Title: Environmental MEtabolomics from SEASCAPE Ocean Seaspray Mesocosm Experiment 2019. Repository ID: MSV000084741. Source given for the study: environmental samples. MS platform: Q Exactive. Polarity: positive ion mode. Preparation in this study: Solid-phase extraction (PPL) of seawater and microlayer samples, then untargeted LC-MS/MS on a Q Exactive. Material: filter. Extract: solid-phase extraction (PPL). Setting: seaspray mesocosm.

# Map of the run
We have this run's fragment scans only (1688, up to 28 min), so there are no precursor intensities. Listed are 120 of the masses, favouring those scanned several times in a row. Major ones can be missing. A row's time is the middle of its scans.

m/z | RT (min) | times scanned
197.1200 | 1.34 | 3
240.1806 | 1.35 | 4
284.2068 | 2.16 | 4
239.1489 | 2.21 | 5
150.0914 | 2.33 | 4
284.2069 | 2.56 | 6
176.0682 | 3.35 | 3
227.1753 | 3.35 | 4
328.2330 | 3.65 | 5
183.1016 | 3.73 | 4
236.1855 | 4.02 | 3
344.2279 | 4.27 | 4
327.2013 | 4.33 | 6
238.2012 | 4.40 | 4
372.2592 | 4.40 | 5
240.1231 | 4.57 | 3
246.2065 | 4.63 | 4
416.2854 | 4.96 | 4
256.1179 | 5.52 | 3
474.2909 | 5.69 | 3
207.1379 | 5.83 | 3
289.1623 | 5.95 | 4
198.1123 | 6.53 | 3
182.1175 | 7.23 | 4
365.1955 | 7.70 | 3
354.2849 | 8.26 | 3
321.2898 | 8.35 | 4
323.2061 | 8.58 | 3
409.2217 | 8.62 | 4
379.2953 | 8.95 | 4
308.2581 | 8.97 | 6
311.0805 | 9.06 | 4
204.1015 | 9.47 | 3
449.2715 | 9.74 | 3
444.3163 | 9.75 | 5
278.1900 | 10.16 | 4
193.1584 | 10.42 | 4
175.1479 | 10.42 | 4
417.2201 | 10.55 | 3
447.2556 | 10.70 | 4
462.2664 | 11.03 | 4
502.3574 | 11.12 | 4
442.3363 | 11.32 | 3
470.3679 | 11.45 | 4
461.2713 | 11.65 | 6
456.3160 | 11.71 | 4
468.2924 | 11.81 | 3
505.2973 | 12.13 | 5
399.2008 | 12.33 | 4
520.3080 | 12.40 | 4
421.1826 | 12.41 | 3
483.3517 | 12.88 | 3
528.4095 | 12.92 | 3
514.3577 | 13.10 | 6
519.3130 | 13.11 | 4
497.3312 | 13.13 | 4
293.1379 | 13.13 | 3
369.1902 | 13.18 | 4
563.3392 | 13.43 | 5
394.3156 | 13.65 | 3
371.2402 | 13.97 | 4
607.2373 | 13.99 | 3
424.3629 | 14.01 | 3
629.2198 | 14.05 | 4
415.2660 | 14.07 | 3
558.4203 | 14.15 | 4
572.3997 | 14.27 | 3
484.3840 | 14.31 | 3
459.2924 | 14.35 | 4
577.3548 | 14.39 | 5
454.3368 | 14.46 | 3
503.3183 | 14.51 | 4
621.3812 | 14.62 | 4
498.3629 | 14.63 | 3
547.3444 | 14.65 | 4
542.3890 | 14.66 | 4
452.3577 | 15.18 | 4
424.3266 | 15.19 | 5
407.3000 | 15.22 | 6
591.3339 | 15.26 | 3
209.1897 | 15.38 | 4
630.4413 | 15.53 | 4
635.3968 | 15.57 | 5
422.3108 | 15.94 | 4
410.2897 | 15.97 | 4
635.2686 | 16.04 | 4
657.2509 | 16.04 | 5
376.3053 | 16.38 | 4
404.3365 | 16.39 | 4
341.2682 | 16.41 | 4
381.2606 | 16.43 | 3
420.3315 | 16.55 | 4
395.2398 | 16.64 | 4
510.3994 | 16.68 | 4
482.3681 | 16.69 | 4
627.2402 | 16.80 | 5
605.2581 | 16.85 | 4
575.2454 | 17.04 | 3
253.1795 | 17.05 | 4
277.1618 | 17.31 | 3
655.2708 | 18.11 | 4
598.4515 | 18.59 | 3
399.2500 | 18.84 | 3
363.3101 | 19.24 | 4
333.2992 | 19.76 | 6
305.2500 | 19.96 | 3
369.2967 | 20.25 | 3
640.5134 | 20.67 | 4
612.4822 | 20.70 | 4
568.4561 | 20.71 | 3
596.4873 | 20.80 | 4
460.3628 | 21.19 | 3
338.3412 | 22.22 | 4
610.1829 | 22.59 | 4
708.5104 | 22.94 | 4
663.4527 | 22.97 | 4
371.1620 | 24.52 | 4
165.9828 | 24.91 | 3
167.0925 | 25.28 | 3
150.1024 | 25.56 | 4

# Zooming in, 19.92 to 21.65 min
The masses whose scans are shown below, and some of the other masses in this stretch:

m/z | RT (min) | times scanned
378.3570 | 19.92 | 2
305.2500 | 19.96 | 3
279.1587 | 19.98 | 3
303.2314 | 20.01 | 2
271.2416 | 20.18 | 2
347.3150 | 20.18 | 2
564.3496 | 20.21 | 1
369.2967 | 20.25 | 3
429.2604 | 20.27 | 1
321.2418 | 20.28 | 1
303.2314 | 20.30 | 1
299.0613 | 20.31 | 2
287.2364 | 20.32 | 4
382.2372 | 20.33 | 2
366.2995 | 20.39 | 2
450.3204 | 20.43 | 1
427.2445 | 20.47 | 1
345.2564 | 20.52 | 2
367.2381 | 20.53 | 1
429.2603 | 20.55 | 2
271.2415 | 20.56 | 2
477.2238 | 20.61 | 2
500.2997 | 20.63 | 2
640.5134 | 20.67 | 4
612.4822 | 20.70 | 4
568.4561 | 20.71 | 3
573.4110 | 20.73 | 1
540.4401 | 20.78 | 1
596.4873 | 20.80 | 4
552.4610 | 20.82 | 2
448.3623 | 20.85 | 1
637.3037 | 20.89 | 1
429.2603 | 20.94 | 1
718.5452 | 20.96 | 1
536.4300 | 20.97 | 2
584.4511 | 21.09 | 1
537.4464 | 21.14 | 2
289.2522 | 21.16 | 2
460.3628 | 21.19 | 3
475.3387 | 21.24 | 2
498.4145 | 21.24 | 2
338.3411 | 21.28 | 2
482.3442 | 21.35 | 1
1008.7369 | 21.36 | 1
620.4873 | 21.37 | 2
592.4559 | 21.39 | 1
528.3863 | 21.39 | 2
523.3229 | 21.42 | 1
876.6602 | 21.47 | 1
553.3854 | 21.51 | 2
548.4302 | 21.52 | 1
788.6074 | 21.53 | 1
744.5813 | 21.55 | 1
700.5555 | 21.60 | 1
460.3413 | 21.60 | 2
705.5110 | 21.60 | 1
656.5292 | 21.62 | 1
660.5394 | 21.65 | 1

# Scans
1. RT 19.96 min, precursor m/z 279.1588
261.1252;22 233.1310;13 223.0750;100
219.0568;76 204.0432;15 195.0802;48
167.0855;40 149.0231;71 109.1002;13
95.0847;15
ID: The ion is C16H23O4+.

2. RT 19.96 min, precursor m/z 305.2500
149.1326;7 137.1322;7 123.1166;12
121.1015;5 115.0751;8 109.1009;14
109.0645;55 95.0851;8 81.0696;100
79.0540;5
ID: Fragments with one fitting formula: 95.0851 C7H11+, 81.0696 C6H9+, 79.0540 C6H7+. Ranked ion formulas (unconfirmed): C17H37O2S+ 0.13.

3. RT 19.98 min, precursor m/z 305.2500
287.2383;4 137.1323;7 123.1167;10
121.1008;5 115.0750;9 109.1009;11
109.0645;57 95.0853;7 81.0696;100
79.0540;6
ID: Fragments with one fitting formula: 95.0853 C7H11+, 81.0696 C6H9+, 79.0540 C6H7+. Ranked ion formulas (unconfirmed): C17H37O2S+ 0.11.

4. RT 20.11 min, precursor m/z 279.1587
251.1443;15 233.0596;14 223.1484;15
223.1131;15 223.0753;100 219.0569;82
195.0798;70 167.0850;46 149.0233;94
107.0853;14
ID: The ion is C16H23O4+.

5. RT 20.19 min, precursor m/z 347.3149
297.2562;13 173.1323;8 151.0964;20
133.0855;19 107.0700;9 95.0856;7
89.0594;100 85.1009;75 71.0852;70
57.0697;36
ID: [M+H]+ of C20H42O4; a weak lead is 2-[2-(2-tetradecoxyethoxy)ethoxy]ethanol, CCCCCCCCCCCCCCOCCOCCOCCO or something close to it. (p = 0.52).
Fragment ions:
m/z 57.0697 C4H9+
m/z 71.0852 C5H11+
m/z 85.1009 C6H13+
m/z 95.0856 C7H11+
m/z 107.0700 C4H11O3+
m/z 151.0964 C6H15O4+
Structure candidates for C20H42O4 [M+H]+, most likely first:
2-[2-(2-tetradecoxyethoxy)ethoxy]ethanol, CCCCCCCCCCCCCCOCCOCCOCCO 0.40
something else 0.60

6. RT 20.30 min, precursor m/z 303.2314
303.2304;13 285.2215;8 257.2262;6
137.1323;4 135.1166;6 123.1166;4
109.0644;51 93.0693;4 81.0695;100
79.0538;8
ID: The ion is C20H31O2+. (p = 0.99).
Fragment ions:
m/z 79.0538 C6H7+
m/z 81.0695 C6H9+
m/z 109.0644 C7H9O+
m/z 135.1166 C10H15+
m/z 137.1323 C10H17+
m/z 257.2262 C19H29+ (CH2O2 lost)
m/z 285.2215 C20H29O+ (H2O lost)
m/z 303.2304 precursor

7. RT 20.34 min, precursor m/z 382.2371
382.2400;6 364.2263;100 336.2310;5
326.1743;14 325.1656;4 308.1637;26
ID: Likely formula C24H31NO3 ([M+H]+, ion C24H32NO3+). (p = 0.98).
Fragment ions:
m/z 308.1637 C20H22NO2+ (C4H10O lost)
m/z 326.1743 C20H24NO3+ (C4H8 lost)
m/z 336.2310 C23H30NO+ (CH2O2 lost)
m/z 364.2263 C24H30NO2+ (H2O lost)
m/z 382.2400 precursor
Structure candidates for C24H31NO3 [M+H]+, most likely first:
CC(C)=CC1CC(C)C2CCC(C)c3c2c1c(C)c1nc(CCC(=O)O)oc31 0.25
something else 0.75

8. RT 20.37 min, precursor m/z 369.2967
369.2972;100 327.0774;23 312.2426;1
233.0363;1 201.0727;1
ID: Appears at about the same time as scan 5, and the two masses fit one molecule, C20H42O4, as [M+H]+ there and [M+Na]+ here. The ion is then C20H42NaO4+.

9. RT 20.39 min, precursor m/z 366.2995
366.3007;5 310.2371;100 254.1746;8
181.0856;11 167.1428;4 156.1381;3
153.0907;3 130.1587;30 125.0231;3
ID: Likely formula C22H39NO3 ([M+H]+, ion C22H40NO3+). (p = 0.89).
Fragment ions:
m/z 130.1587 C8H20N+
m/z 167.1428 C11H19O+
m/z 181.0856 C10H13O3+
m/z 254.1746 C14H24NO3+
m/z 310.2371 C18H32NO3+ (C4H8 lost)
m/z 366.3007 precursor

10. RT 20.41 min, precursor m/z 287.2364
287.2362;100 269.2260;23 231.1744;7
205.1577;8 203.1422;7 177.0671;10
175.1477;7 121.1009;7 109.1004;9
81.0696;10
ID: The ion is C20H31O+. (p = 1.00).
Fragment ions:
m/z 81.0696 C6H9+
m/z 109.1004 C8H13+
m/z 121.1009 C9H13+
m/z 175.1477 C13H19+
m/z 203.1422 C14H19O+ (C6H12 lost)
m/z 205.1577 C14H21O+ (C6H10 lost)
m/z 231.1744 C16H23O+ (C4H8 lost)
m/z 269.2260 C20H29+ (H2O lost)
m/z 287.2362 precursor
Structure candidates for C20H32O2 [M+H-H2O]+, most likely first:
13-Epi-2-oxo-kolavelool, C=CC(C)(O)CCC1(C)C(C)CCC2(C)C(C)=CC(=O)CC21 0.15
C=CC(C)(O)CCC1(C)C(C)C(=O)C=C2C1CCCC2(C)C 0.04
something else 0.81

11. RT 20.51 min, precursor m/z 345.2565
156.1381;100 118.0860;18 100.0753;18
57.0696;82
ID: Fragments with one fitting formula: 156.1381 C9H18NO+, 118.0860 C5H12NO2+, 100.0753 C5H10NO+, 57.0696 C4H9+. Ranked ion formulas (unconfirmed): C18H37N2O2S+ 0.28.

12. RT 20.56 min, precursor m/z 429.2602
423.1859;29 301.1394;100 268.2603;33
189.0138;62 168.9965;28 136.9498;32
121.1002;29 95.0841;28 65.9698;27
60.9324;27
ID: Ion formula probably C24H38NaO5+. A better scan would help confirm this.

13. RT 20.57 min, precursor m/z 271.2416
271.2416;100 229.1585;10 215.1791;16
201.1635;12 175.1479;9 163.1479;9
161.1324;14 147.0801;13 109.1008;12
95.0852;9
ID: The ion is C20H31+. (p = 1.00).
Fragment ions:
m/z 95.0852 C7H11+
m/z 109.1008 C8H13+
m/z 161.1324 C12H17+
m/z 163.1479 C12H19+
m/z 175.1479 C13H19+ (C7H12 lost)
m/z 201.1635 C15H21+ (C5H10 lost)
m/z 215.1791 C16H23+ (C4H8 lost)
m/z 271.2416 precursor

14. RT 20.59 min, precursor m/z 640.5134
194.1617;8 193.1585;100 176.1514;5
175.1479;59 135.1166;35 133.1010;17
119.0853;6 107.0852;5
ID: Ranked ion formulas (unconfirmed): C37H70NO7+ 0.75. Under C37H70NO7+: assigned product ions: 193.1585 C13H21O+, 175.1479 C13H19+, 135.1166 C10H15+, 133.1010 C10H13+, 119.0853 C9H11+, 107.0852 C8H11+.

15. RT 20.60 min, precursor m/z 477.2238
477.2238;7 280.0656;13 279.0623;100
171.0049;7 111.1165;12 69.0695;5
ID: [M+Na]+ of C27H34O6; a weak lead is CC(C)C(=O)OCC(C)(C)C(OC(=O)c1ccccc1C(=O)OCc1ccccc1)C(C)C or something close to it. (p = 0.55). Likely class: Benzene and substituted derivatives.
Fragment ions:
m/z 69.0695 C5H9+
m/z 111.1165 C8H15+
m/z 279.0623 C15H12NaO4+
m/z 477.2238 precursor

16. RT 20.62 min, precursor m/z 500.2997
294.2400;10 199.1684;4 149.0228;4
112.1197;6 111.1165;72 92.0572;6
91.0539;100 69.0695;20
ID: Likely formula C29H38O6 ([M+NH4]+, ion C29H42NO6+). (p = 0.94).
Fragment ions:
m/z 69.0695 C5H9+
m/z 91.0539 C7H7+
m/z 111.1165 C8H15+
m/z 149.0228 C8H5O3+
m/z 199.1684 C12H23O2+

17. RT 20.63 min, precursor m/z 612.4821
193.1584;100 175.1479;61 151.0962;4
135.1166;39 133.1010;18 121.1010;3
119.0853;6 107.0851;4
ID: Ion formula probably C35H66NO7+. (p = 0.51).
Fragment ions:
m/z 107.0851 C8H11+
m/z 119.0853 C9H11+
m/z 133.1010 C10H13+
m/z 135.1166 C10H15+
m/z 151.0962 C6H15O4+
m/z 175.1479 C13H19+
m/z 193.1584 C13H21O+

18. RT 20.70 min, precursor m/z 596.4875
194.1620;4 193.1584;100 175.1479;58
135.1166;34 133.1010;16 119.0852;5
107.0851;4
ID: Likely formula C35H62O6 ([M+NH4]+, ion C35H66NO6+). (p = 0.85).
Fragment ions:
m/z 107.0851 C8H11+
m/z 119.0852 C9H11+
m/z 133.1010 C10H13+
m/z 135.1166 C10H15+
m/z 175.1479 C13H19+
m/z 193.1584 C13H21O+

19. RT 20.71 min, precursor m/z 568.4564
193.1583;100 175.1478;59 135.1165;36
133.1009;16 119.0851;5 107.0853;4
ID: The ion is C33H62NO6+. (p = 0.98).
Fragment ions:
m/z 119.0851 C9H11+
m/z 133.1009 C10H13+
m/z 135.1165 C10H15+
m/z 175.1478 C13H19+
m/z 193.1583 C13H21O+

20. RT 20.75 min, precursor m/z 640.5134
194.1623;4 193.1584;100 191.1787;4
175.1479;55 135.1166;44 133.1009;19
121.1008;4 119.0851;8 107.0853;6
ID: Ranked ion formulas (unconfirmed): C37H70NO7+ 0.82. Under C37H70NO7+: assigned product ions: 193.1584 C13H21O+, 191.1787 C14H23+, 175.1479 C13H19+, 135.1166 C10H15+, 133.1009 C10H13+, 119.0851 C9H11+, 107.0853 C8H11+.

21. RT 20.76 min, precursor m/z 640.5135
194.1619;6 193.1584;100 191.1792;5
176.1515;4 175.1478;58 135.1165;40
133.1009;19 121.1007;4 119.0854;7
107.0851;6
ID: Ranked ion formulas (unconfirmed): C37H70NO7+ 0.83. Under C37H70NO7+: peaks explained: 193.1584 C13H21O+, 191.1792 C14H23+, 175.1478 C13H19+, 135.1165 C10H15+, 133.1009 C10H13+, 119.0854 C9H11+, 107.0851 C8H11+.

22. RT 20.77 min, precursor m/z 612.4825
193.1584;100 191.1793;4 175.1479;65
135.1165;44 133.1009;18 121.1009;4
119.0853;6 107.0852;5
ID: Ion formula probably C35H66NO7+. (p = 0.51).
Fragment ions:
m/z 107.0852 C8H11+
m/z 119.0853 C9H11+
m/z 121.1009 C9H13+
m/z 133.1009 C10H13+
m/z 135.1165 C10H15+
m/z 175.1479 C13H19+
m/z 193.1584 C13H21O+

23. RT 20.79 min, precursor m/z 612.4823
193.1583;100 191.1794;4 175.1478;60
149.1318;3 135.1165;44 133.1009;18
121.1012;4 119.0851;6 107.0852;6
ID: Ion formula probably C35H66NO7+. (p = 0.51).
Fragment ions:
m/z 107.0852 C8H11+
m/z 119.0851 C9H11+
m/z 121.1012 C9H13+
m/z 133.1009 C10H13+
m/z 135.1165 C10H15+
m/z 175.1478 C13H19+
m/z 193.1583 C13H21O+

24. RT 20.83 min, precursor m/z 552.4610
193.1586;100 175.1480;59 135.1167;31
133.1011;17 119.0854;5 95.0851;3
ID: Ion formula probably C33H62NO5+. (p = 0.77).
Fragment ions:
m/z 119.0854 C9H11+
m/z 133.1011 C10H13+
m/z 135.1167 C10H15+
m/z 175.1480 C13H19+
m/z 193.1586 C13H21O+

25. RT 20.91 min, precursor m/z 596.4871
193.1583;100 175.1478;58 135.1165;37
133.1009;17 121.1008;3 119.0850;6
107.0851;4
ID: Likely formula C35H62O6 ([M+NH4]+, ion C35H66NO6+). (p = 0.85).
Fragment ions:
m/z 107.0851 C8H11+
m/z 119.0850 C9H11+
m/z 133.1009 C10H13+
m/z 135.1165 C10H15+
m/z 175.1478 C13H19+
m/z 193.1583 C13H21O+

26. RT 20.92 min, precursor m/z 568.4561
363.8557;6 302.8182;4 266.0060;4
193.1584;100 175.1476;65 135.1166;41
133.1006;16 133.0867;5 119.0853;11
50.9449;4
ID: Likely formula C33H58O6 ([M+NH4]+, ion C33H62NO6+). (p = 0.95).
Fragment ions:
m/z 119.0853 C9H11+
m/z 133.1006 C10H13+
m/z 135.1166 C10H15+
m/z 175.1476 C13H19+
m/z 193.1584 C13H21O+

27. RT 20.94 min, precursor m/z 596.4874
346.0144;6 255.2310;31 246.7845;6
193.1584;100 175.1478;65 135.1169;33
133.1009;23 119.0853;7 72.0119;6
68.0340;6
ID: Likely formula C35H62O6 ([M+NH4]+, ion C35H66NO6+). (p = 0.81).
Fragment ions:
m/z 119.0853 C9H11+
m/z 133.1009 C10H13+
m/z 135.1169 C10H15+
m/z 175.1478 C13H19+
m/z 193.1584 C13H21O+
m/z 255.2310 C16H31O2+

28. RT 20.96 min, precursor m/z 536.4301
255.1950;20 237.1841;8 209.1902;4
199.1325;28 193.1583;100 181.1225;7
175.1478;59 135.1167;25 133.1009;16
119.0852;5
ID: Ion formula probably C32H58NO5+. (p = 0.80).
Fragment ions:
m/z 119.0852 C9H11+
m/z 133.1009 C10H13+
m/z 135.1167 C10H15+
m/z 175.1478 C13H19+
m/z 181.1225 C11H17O2+
m/z 193.1583 C13H21O+
m/z 199.1325 C11H19O3+
m/z 237.1841 C15H25O2+
m/z 255.1950 C15H27O3+

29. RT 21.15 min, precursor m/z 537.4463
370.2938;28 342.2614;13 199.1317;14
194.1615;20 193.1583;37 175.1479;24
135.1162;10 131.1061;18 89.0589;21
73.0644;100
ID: Fragments with one fitting formula: 135.1162 C10H15+, 131.1061 C7H15O2+, 73.0644 C4H9O+.

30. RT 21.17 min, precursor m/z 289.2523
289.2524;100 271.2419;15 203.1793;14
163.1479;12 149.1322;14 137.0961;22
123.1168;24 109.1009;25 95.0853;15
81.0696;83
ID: The ion is C20H33O+. (p = 1.00).
Fragment ions:
m/z 81.0696 C6H9+
m/z 95.0853 C7H11+
m/z 109.1009 C8H13+
m/z 123.1168 C9H15+
m/z 137.0961 C9H13O+
m/z 149.1322 C11H17+
m/z 163.1479 C12H19+
m/z 203.1793 C15H23+ (C5H10O lost)
m/z 271.2419 C20H31+ (H2O lost)
m/z 289.2524 precursor

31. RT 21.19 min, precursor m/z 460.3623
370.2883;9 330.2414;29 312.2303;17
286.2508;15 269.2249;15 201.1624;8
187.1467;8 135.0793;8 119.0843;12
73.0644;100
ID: Ion formula probably C25H50NO6+. A better scan would help confirm this. (p = 0.77).
Fragment ions:
m/z 73.0644 C4H9O+
m/z 135.0793 C9H11O+

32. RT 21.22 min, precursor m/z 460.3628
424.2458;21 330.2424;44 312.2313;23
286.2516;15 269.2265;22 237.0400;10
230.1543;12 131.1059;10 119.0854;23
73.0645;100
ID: Ion formula probably C25H50NO6+. A better scan would help confirm this. (p = 0.78).
Fragment ions:
m/z 73.0645 C4H9O+
m/z 119.0854 C9H11+
m/z 131.1059 C7H15O2+
m/z 230.1543 C15H20NO+

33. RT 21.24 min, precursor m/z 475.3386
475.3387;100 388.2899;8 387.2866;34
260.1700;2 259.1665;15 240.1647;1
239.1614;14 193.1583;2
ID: Likely formula C27H48O5 ([M+Na]+, ion C27H48NaO5+). (p = 0.83).
Fragment ions:
m/z 193.1583 C13H21O+
m/z 239.1614 C12H24NaO3+
m/z 259.1665 C15H24NaO2+
m/z 387.2866 C23H40NaO3+ (C4H8O2 lost)
m/z 475.3387 precursor

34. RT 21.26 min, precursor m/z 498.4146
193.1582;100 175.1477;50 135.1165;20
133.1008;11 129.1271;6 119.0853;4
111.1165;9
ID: Ion formula probably C29H56NO5+. (p = 0.51).
Fragment ions:
m/z 111.1165 C8H15+
m/z 119.0853 C9H11+
m/z 129.1271 C8H17O+
m/z 133.1008 C10H13+
m/z 135.1165 C10H15+
m/z 175.1477 C13H19+
m/z 193.1582 C13H21O+

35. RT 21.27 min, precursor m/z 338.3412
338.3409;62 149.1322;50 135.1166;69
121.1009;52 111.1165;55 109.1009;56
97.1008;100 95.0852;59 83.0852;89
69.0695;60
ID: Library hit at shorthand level: FA 22:1 amide | C22H43NO | [M+H]+. Double-bond position and branching are not determined.
Fragment ions:
m/z 69.0695 C5H9+
m/z 83.0852 C6H11+
m/z 95.0852 C7H11+
m/z 97.1008 C7H13+
m/z 109.1009 C8H13+
m/z 111.1165 C8H15+
m/z 121.1009 C9H13+
m/z 135.1166 C10H15+
m/z 149.1322 C11H17+
m/z 338.3409 precursor

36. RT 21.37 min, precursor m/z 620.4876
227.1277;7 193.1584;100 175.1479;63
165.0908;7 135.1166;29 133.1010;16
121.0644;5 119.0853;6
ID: Ion C37H66NO6+; neutral C37H62O6, RDBE 7; structure open.
Fragment ions:
m/z 119.0853 C9H11+
m/z 121.0644 C8H9O+
m/z 133.1010 C10H13+
m/z 135.1166 C10H15+
m/z 165.0908 C10H13O2+
m/z 175.1479 C13H19+
m/z 193.1584 C13H21O+
m/z 227.1277 C12H19O4+

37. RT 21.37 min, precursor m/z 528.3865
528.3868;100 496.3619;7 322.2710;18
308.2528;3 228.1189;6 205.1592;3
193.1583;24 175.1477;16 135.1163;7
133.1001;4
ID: Ion formula probably C29H54NO7+. A better scan would help confirm this. (p = 0.59).
Fragment ions:
m/z 133.1001 C10H13+
m/z 135.1163 C10H15+
m/z 175.1477 C13H19+
m/z 193.1583 C13H21O+
m/z 205.1592 C14H21O+
m/z 496.3619 C28H50NO6+ (CH4O lost)
m/z 528.3868 precursor

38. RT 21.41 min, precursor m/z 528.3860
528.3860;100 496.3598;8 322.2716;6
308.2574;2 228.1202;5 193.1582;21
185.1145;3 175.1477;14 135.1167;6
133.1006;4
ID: Precursor loses CH4O to 496.3598. Fragments with one fitting formula: 135.1167 C10H15+, 133.1006 C10H13+. Ranked ion formulas (unconfirmed): C27H55NNaO7+ 0.19.

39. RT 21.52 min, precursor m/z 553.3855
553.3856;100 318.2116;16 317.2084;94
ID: The ion is C33H54NaO5+. Another ion of the same compound would help confirm this. (p = 0.93).
Fragment ions:
m/z 317.2084 C18H30NaO3+
m/z 553.3856 precursor

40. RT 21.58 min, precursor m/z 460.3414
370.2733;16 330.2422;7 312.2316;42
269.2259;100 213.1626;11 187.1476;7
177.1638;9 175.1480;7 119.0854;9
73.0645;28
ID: The ion is C28H46NO4+. (p = 0.98).
Fragment ions:
m/z 73.0645 C4H9O+
m/z 119.0854 C9H11+
m/z 175.1480 C13H19+
m/z 177.1638 C13H21+
m/z 187.1476 C14H19+
m/z 213.1626 C16H21+
m/z 269.2259 C20H29+
m/z 312.2316 C21H30NO+
m/z 330.2422 C21H32NO2+
m/z 370.2733 C24H36NO2+ (C4H10O2 lost)

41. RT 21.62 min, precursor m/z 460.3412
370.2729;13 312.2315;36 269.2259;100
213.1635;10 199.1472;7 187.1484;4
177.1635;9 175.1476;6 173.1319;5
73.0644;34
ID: The ion is C28H46NO4+. (p = 0.98).
Fragment ions:
m/z 73.0644 C4H9O+
m/z 173.1319 C13H17+
m/z 175.1476 C13H19+
m/z 177.1635 C13H21+
m/z 187.1484 C14H19+
m/z 199.1472 C15H19+
m/z 213.1635 C16H21+
m/z 269.2259 C20H29+
m/z 312.2315 C21H30NO+
m/z 370.2729 C24H36NO2+ (C4H10O2 lost)

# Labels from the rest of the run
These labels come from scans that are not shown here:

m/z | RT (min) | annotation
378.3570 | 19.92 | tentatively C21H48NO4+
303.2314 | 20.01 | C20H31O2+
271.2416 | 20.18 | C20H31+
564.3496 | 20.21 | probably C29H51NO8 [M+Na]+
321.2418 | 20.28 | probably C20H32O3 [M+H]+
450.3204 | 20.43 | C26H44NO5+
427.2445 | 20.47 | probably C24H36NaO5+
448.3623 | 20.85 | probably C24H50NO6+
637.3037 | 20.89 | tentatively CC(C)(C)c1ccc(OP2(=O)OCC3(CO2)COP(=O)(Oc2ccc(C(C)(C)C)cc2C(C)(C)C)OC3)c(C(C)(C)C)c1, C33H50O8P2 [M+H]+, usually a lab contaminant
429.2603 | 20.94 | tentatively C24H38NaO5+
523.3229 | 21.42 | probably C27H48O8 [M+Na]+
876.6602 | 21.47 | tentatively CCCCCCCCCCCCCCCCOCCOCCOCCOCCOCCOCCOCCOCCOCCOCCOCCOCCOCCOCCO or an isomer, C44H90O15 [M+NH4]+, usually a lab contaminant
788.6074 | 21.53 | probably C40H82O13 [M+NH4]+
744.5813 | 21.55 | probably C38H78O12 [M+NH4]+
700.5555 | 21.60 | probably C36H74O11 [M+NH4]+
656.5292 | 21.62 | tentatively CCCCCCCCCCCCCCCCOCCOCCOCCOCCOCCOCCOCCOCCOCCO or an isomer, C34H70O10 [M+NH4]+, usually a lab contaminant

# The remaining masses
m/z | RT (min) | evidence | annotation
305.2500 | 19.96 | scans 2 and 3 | unknown
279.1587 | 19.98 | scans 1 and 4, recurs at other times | probably C16H23O4+ (perhaps background, or a peak's tail)
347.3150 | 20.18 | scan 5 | tentatively 2-[2-(2-tetradecoxyethoxy)ethoxy]ethanol or an isomer, C20H42O4 [M+H]+, usually a lab contaminant
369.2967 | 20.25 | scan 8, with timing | probably [M+Na]+ of the molecule that gives 347.3150 (tentatively 2-[2-(2-tetradecoxyethoxy)ethoxy]ethanol or an isomer), usually a lab contaminant
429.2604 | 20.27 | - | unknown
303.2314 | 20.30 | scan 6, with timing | probably [M+H-H2O]+ of the molecule that gives 321.2418 (C20H32O3)
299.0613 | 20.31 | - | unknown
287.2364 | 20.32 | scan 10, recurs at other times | C20H31O+ (perhaps background, or a peak's tail)
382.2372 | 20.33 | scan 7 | probably C24H31NO3 [M+H]+
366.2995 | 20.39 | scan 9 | probably C22H39NO3 [M+H]+
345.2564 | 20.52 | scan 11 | unknown
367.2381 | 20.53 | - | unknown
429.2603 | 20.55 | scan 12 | tentatively C24H38NaO5+
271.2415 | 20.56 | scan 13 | C20H31+
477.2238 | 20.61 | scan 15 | tentatively CC(C)C(=O)OCC(C)(C)C(OC(=O)c1ccccc1C(=O)OCc1ccccc1)C(C)C or an isomer, C27H34O6 [M+Na]+, usually a lab contaminant
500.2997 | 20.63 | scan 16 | probably C29H38O6 [M+NH4]+
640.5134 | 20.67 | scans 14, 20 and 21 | unknown
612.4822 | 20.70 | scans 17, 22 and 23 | tentatively C35H66NO7+
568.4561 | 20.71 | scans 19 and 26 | probably C33H58O6 [M+NH4]+
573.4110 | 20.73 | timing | probably [M+Na]+ of the molecule that gives 568.4561 (C33H58O6)
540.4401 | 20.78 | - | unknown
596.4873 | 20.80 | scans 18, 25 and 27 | probably C35H62O6 [M+NH4]+
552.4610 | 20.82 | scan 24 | tentatively C33H62NO5+
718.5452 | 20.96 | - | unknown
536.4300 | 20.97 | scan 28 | tentatively C32H58NO5+
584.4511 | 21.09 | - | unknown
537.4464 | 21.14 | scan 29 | unknown
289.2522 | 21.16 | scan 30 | C20H33O+
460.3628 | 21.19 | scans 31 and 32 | tentatively C25H50NO6+
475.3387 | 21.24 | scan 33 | probably C27H48O5 [M+Na]+
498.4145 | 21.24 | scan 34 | tentatively C29H56NO5+
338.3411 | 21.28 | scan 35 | putatively FA 22:1 amide, C22H43NO [M+H]+, usually a lab contaminant
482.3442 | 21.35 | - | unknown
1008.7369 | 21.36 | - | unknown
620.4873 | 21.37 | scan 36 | C37H66NO6+
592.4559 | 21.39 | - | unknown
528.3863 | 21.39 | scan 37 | tentatively C29H54NO7+
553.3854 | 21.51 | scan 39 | probably C33H54NaO5+
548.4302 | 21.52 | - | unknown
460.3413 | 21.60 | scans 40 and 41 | C28H46NO4+
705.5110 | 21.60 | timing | probably [M+Na]+ of the molecule that gives 700.5555 (C36H74O11)
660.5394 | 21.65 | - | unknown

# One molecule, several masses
- At 20.18 min, 2 masses probably come from one molecule, tentatively 2-[2-(2-tetradecoxyethoxy)ethoxy]ethanol or an isomer (C20H42O4), usually a lab contaminant: 347.3150 [M+H]+ and 369.2967 [M+Na]+.
- At 20.28 min, 2 masses probably come from one molecule, C20H32O3: 321.2418 [M+H]+ and 303.2314 [M+H-H2O]+.
- At 20.71 min, 2 masses probably come from one molecule, C33H58O6: 568.4561 [M+NH4]+ and 573.4110 [M+Na]+.
- At 21.60 min, 2 masses probably come from one molecule, C36H74O11: 700.5555 [M+NH4]+ and 705.5110 [M+Na]+.